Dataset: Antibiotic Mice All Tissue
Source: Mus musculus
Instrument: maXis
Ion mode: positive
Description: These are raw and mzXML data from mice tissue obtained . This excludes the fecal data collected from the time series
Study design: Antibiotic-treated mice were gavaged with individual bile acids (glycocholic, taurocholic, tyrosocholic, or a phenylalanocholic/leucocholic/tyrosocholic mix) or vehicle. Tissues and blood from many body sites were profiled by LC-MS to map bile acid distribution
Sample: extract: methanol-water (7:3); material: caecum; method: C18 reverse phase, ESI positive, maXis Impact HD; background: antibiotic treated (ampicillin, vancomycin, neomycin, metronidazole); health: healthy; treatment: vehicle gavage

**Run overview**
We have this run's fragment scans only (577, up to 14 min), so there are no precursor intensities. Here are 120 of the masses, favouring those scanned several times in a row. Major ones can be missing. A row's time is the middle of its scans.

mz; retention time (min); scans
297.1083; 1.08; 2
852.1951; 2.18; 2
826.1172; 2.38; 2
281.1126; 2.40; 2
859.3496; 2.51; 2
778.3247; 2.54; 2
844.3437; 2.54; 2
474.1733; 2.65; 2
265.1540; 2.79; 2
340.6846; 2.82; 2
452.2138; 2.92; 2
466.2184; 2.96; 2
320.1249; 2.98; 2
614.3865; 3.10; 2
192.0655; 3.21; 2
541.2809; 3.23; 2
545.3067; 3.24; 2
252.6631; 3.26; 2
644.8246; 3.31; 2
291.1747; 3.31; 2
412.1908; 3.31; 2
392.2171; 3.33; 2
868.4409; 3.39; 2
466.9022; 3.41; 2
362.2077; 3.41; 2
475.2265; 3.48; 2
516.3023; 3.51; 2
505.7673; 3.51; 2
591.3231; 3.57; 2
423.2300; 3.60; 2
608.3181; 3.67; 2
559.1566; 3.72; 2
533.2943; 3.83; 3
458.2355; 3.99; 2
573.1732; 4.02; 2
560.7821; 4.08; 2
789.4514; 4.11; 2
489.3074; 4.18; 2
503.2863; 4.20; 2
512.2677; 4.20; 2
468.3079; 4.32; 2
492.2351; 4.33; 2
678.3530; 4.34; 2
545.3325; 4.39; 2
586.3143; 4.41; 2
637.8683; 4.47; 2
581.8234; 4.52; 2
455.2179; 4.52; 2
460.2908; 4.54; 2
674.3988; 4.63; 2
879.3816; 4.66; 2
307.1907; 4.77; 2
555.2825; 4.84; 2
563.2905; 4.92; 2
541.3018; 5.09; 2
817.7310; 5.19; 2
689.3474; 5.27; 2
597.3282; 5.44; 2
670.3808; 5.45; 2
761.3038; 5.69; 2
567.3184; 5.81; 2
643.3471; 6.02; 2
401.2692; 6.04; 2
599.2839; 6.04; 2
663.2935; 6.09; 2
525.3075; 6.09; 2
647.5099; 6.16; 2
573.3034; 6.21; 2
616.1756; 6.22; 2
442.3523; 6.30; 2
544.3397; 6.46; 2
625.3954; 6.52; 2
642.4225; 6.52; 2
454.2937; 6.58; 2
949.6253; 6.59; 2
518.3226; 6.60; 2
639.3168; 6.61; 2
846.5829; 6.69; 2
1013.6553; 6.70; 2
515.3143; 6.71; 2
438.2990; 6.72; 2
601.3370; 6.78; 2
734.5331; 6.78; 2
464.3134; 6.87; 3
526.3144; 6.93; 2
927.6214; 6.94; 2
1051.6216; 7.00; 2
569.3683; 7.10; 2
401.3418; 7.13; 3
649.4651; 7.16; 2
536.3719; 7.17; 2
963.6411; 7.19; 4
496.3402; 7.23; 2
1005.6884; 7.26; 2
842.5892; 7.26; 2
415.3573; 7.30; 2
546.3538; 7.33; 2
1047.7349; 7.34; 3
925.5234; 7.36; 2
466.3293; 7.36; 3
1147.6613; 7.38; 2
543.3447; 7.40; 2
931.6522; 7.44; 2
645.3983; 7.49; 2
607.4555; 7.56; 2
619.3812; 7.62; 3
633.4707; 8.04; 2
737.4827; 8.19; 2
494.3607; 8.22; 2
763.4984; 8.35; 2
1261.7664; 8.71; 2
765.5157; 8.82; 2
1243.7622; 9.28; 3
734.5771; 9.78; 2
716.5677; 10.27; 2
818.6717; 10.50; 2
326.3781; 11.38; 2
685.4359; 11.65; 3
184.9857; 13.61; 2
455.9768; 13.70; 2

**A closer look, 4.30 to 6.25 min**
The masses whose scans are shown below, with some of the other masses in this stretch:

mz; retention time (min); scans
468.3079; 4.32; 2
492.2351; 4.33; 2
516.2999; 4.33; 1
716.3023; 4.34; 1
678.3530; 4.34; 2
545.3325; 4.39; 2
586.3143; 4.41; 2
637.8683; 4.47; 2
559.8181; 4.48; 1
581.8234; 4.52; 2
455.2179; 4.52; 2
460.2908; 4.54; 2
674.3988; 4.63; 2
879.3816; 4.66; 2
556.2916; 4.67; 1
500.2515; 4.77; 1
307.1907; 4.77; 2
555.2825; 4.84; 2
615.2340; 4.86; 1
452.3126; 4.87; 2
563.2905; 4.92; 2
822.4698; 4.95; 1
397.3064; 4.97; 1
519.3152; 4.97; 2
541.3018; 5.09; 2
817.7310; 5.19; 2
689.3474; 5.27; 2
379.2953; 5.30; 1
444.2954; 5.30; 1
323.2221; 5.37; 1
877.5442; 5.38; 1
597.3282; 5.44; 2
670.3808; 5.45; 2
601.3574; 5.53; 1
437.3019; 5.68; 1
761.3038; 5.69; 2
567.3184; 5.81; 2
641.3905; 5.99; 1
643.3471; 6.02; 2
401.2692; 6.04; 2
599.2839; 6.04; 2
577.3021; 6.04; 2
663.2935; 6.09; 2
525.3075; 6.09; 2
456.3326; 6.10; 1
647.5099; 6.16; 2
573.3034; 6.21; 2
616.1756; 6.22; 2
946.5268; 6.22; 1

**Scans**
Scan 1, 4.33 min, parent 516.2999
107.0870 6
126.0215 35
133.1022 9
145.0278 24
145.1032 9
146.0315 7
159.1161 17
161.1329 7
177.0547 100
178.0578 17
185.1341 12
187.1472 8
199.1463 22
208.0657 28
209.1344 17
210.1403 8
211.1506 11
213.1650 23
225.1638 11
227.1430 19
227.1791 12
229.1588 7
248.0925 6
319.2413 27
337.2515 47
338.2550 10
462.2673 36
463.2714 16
Likely taurohyocholic acid, CC(CCC(=O)NCCS(=O)(=O)O)C1CCC2C3C(O)C(O)C4CC(O)CCC4(C)C3CCC12C or a close isomer (C26H45NO7S, [M+H]+). Class: Steroids and steroid derivatives.
Chance of each structure for C26H45NO7S [M+H]+: taurohyocholic acid, CC(CCC(=O)NCCS(=O)(=O)O)C1CCC2C3C(O)C(O)C4CC(O)CCC4(C)C3CCC12C (0.35) | CC(CCC(=O)NCCS(=O)(=O)O)C1CCC2C3(O)CCC4CC(O)CCC4(C)C3CC(O)C12C (0.15) | something else (0.50)
Annotated peaks: m/z 126.0215 C2H8NO3S+ | m/z 145.0278 C9H5O2+ | m/z 159.1161 C12H15+ | m/z 161.1329 C12H17+ | m/z 177.0547 C10H9O3+ | m/z 187.1472 C14H19+ | m/z 211.1506 C13H23S+ | m/z 225.1638 C17H21+ | m/z 227.1430 C16H19O+ | m/z 227.1791 C17H23+ | m/z 229.1588 C16H21O+ | m/z 248.0925 C13H14NO4+ | m/z 319.2413 C24H31+ | m/z 337.2515 C24H33O+ | m/z 462.2673 C26H40NO4S+ (3 H2O lost)

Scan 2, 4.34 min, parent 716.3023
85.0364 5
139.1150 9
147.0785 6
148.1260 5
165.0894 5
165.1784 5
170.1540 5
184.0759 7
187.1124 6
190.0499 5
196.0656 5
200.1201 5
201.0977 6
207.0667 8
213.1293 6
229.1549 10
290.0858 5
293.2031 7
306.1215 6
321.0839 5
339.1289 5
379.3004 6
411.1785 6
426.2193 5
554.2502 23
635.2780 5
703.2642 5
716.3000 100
Precursor loses C6H10O5 to 554.2502. By mass alone: 170.1540 C10H20NO+.

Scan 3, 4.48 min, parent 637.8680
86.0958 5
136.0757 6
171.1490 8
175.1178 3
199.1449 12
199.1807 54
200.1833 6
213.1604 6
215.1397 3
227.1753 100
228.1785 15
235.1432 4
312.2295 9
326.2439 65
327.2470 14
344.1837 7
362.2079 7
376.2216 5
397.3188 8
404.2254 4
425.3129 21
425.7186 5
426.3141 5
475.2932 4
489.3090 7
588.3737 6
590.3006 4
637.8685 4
By mass alone: 171.1490 C9H19N2O+, 136.0757 C8H10NO+, 86.0958 C5H12N+.

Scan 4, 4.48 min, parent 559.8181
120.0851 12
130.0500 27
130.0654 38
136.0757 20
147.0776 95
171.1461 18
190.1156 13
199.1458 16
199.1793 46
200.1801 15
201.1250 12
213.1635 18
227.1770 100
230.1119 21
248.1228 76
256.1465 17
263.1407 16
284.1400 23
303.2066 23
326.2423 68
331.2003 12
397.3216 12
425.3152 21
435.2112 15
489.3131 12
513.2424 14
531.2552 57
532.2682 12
By mass alone: 136.0757 C8H10NO+, 130.0654 C9H8N+, 130.0500 C5H8NO3+. Often a marker: 136.0757 (tyrosine immonium), 130.0654 (indole methylene); isomers are possible.

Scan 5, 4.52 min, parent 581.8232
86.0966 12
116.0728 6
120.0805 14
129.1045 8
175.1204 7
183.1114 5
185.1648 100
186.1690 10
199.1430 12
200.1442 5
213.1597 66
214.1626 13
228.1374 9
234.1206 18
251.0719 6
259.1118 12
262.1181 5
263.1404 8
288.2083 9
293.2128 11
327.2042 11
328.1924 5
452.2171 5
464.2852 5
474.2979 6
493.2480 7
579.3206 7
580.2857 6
By mass alone: 86.0966 C5H12N+.

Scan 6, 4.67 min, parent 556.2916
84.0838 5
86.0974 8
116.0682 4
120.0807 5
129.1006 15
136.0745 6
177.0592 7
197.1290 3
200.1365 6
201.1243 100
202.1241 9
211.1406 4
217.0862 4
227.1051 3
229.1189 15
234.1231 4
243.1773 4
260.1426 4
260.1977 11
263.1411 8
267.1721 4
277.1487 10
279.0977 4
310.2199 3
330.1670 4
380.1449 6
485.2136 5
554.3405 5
Best ion formula, uncertain: C26H47NNaO8S+. This ion alone may not settle the call.
Annotated peaks: m/z 136.0745 C8H10NO+ | m/z 201.1243 C12H18NaO+ | m/z 229.1189 C13H18NaO2+ | m/z 260.1977 C15H27NNaO+

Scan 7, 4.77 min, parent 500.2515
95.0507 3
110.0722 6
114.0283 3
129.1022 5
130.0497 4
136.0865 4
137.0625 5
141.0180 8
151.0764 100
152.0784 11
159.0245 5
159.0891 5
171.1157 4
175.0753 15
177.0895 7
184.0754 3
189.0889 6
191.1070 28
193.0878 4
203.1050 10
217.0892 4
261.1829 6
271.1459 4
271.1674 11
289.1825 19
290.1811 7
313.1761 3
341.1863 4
Best ion formula, uncertain: C24H38NO10+. This scan alone may not settle the call.

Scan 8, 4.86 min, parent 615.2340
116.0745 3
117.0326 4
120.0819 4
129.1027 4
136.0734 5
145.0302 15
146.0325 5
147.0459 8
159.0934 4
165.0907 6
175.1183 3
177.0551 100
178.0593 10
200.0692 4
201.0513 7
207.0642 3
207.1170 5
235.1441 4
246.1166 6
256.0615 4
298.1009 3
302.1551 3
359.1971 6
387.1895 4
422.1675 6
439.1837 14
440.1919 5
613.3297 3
Best ion formula, uncertain: C34H35N2O9+.
Annotated peaks: m/z 165.0907 C10H13O2+ | m/z 177.0551 C10H9O3+ | m/z 207.1170 C16H15+ | m/z 235.1441 C13H19N2O2+ | m/z 359.1971 C20H27N2O4+

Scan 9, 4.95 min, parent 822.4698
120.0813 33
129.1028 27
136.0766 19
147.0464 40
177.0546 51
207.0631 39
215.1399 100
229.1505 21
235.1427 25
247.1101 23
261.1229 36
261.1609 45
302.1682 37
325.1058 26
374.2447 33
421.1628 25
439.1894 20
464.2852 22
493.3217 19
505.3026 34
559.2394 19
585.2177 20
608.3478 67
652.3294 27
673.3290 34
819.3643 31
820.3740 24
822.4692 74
By mass alone: 129.1028 C6H13N2O+.

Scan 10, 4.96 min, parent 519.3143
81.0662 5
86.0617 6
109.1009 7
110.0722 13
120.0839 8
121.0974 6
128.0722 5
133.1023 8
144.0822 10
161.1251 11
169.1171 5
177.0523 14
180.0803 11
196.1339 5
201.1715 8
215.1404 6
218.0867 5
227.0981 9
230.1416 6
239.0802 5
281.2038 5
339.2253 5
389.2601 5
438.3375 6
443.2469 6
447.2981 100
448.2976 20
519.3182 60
By mass alone: 121.0974 C4H13N2O2+, 109.1009 C8H13+.

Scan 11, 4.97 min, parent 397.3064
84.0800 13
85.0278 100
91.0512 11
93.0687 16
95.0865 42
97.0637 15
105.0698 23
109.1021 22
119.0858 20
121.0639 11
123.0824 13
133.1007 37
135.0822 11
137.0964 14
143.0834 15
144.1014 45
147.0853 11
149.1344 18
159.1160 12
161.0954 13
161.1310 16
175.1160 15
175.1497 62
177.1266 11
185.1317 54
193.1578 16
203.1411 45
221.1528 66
By mass alone: 159.1160 C12H15+, 137.0964 C9H13O+, 133.1007 C10H13+, 119.0858 C9H11+, 105.0698 C8H9+, 85.0278 C4H5O2+, 84.0800 C5H10N+.

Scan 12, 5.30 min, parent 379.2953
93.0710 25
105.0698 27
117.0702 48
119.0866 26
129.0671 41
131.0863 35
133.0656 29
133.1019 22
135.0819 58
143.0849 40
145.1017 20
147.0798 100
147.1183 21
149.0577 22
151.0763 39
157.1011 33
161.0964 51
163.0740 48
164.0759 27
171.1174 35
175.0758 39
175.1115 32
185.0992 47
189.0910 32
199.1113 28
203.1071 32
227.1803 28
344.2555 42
By mass alone: 171.1174 C13H15+, 157.1011 C12H13+, 145.1017 C11H13+, 143.0849 C11H11+, 117.0702 C9H9+, 105.0698 C8H9+.

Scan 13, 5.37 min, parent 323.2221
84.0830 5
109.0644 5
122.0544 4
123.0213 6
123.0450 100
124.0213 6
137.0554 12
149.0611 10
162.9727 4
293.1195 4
Best ion formula, uncertain: C19H31O4+. This scan alone may not settle the call.

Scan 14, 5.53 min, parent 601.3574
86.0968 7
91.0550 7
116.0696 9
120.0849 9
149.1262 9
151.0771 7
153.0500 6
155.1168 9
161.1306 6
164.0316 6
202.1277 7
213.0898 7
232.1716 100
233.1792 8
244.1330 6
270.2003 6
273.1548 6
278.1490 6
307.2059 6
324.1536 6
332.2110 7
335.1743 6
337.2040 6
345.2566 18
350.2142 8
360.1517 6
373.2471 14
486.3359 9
By mass alone: 86.0968 C5H12N+.

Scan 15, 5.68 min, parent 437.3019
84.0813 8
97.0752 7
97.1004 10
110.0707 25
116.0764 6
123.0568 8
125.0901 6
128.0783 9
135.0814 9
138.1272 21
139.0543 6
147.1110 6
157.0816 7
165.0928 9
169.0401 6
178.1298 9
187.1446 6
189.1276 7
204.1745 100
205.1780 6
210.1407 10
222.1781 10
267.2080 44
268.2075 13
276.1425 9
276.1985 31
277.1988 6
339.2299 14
By mass alone: 138.1272 C9H16N+, 110.0707 C5H8N3+, 97.1004 C7H13+, 97.0752 C5H9N2+, 84.0813 C5H10N+. Often a marker: 110.0707 (histidine immonium); isomers are possible.

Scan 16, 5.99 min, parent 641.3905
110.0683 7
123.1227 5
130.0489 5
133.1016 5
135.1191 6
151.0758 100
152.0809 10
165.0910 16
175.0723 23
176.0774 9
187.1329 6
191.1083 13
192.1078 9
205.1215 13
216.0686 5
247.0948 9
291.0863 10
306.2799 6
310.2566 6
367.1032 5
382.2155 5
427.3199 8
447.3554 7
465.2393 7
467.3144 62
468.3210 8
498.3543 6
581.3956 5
C34H57O11+; most likely C34H56O11 as [M+H]+. No structure assigned. This scan alone may not settle the call.
Annotated peaks: m/z 133.1016 C10H13+ | m/z 151.0758 C9H11O2+ | m/z 165.0910 C10H13O2+ | m/z 187.1329 C10H19O3+ | m/z 205.1215 C13H17O2+ | m/z 291.0863 C15H15O6+ | m/z 427.3199 C28H43O3+

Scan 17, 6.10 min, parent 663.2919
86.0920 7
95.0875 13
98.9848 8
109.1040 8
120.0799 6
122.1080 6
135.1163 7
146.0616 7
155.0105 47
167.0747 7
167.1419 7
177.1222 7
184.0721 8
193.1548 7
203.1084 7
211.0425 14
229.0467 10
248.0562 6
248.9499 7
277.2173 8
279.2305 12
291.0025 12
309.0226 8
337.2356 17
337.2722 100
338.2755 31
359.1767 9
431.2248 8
By mass alone: 135.1163 C10H15+.

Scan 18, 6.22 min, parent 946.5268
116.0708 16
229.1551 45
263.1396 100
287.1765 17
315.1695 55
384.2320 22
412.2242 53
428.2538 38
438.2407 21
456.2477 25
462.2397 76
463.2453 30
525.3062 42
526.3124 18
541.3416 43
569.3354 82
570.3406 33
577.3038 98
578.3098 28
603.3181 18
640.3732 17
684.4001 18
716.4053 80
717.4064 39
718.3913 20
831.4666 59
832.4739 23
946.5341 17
By mass alone: 116.0708 C5H10NO2+.

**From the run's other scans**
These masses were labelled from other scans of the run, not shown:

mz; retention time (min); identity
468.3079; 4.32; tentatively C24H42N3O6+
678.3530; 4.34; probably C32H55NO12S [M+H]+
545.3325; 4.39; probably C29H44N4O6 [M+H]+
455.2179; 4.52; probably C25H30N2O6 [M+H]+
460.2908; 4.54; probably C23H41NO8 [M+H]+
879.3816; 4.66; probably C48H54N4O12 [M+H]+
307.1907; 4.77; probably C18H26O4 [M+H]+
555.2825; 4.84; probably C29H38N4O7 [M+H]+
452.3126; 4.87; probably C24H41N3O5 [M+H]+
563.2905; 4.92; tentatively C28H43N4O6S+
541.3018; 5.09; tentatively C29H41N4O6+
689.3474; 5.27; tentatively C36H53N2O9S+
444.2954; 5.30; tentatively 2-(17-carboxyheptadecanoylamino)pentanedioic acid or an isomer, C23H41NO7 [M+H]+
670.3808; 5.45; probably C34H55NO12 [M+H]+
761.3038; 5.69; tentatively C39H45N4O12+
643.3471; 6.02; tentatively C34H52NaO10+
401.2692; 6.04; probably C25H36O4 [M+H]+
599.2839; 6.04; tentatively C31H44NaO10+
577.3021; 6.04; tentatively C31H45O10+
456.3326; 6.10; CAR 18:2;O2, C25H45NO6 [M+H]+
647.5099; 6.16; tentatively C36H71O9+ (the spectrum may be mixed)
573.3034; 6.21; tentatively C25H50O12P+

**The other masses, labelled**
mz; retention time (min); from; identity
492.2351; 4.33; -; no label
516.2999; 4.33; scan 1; likely taurohyocholic acid or an isomer, C26H45NO7S [M+H]+
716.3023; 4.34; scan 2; no label
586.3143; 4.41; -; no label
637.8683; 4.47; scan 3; no label
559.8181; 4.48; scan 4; no label
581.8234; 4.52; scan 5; no label
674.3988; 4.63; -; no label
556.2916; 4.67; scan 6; tentatively C26H47NNaO8S+
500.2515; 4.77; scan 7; tentatively C24H38NO10+
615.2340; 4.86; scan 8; tentatively C34H35N2O9+
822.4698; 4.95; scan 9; no label
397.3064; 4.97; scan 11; no label
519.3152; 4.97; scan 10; no label
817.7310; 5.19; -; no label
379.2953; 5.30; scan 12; no label
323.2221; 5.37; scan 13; tentatively C19H31O4+
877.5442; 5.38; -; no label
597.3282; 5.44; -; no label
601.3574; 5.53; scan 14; no label
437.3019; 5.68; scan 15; no label
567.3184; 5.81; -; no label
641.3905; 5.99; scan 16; probably C34H56O11 [M+H]+
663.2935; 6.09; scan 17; no label
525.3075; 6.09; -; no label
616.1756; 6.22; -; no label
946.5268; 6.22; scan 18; no label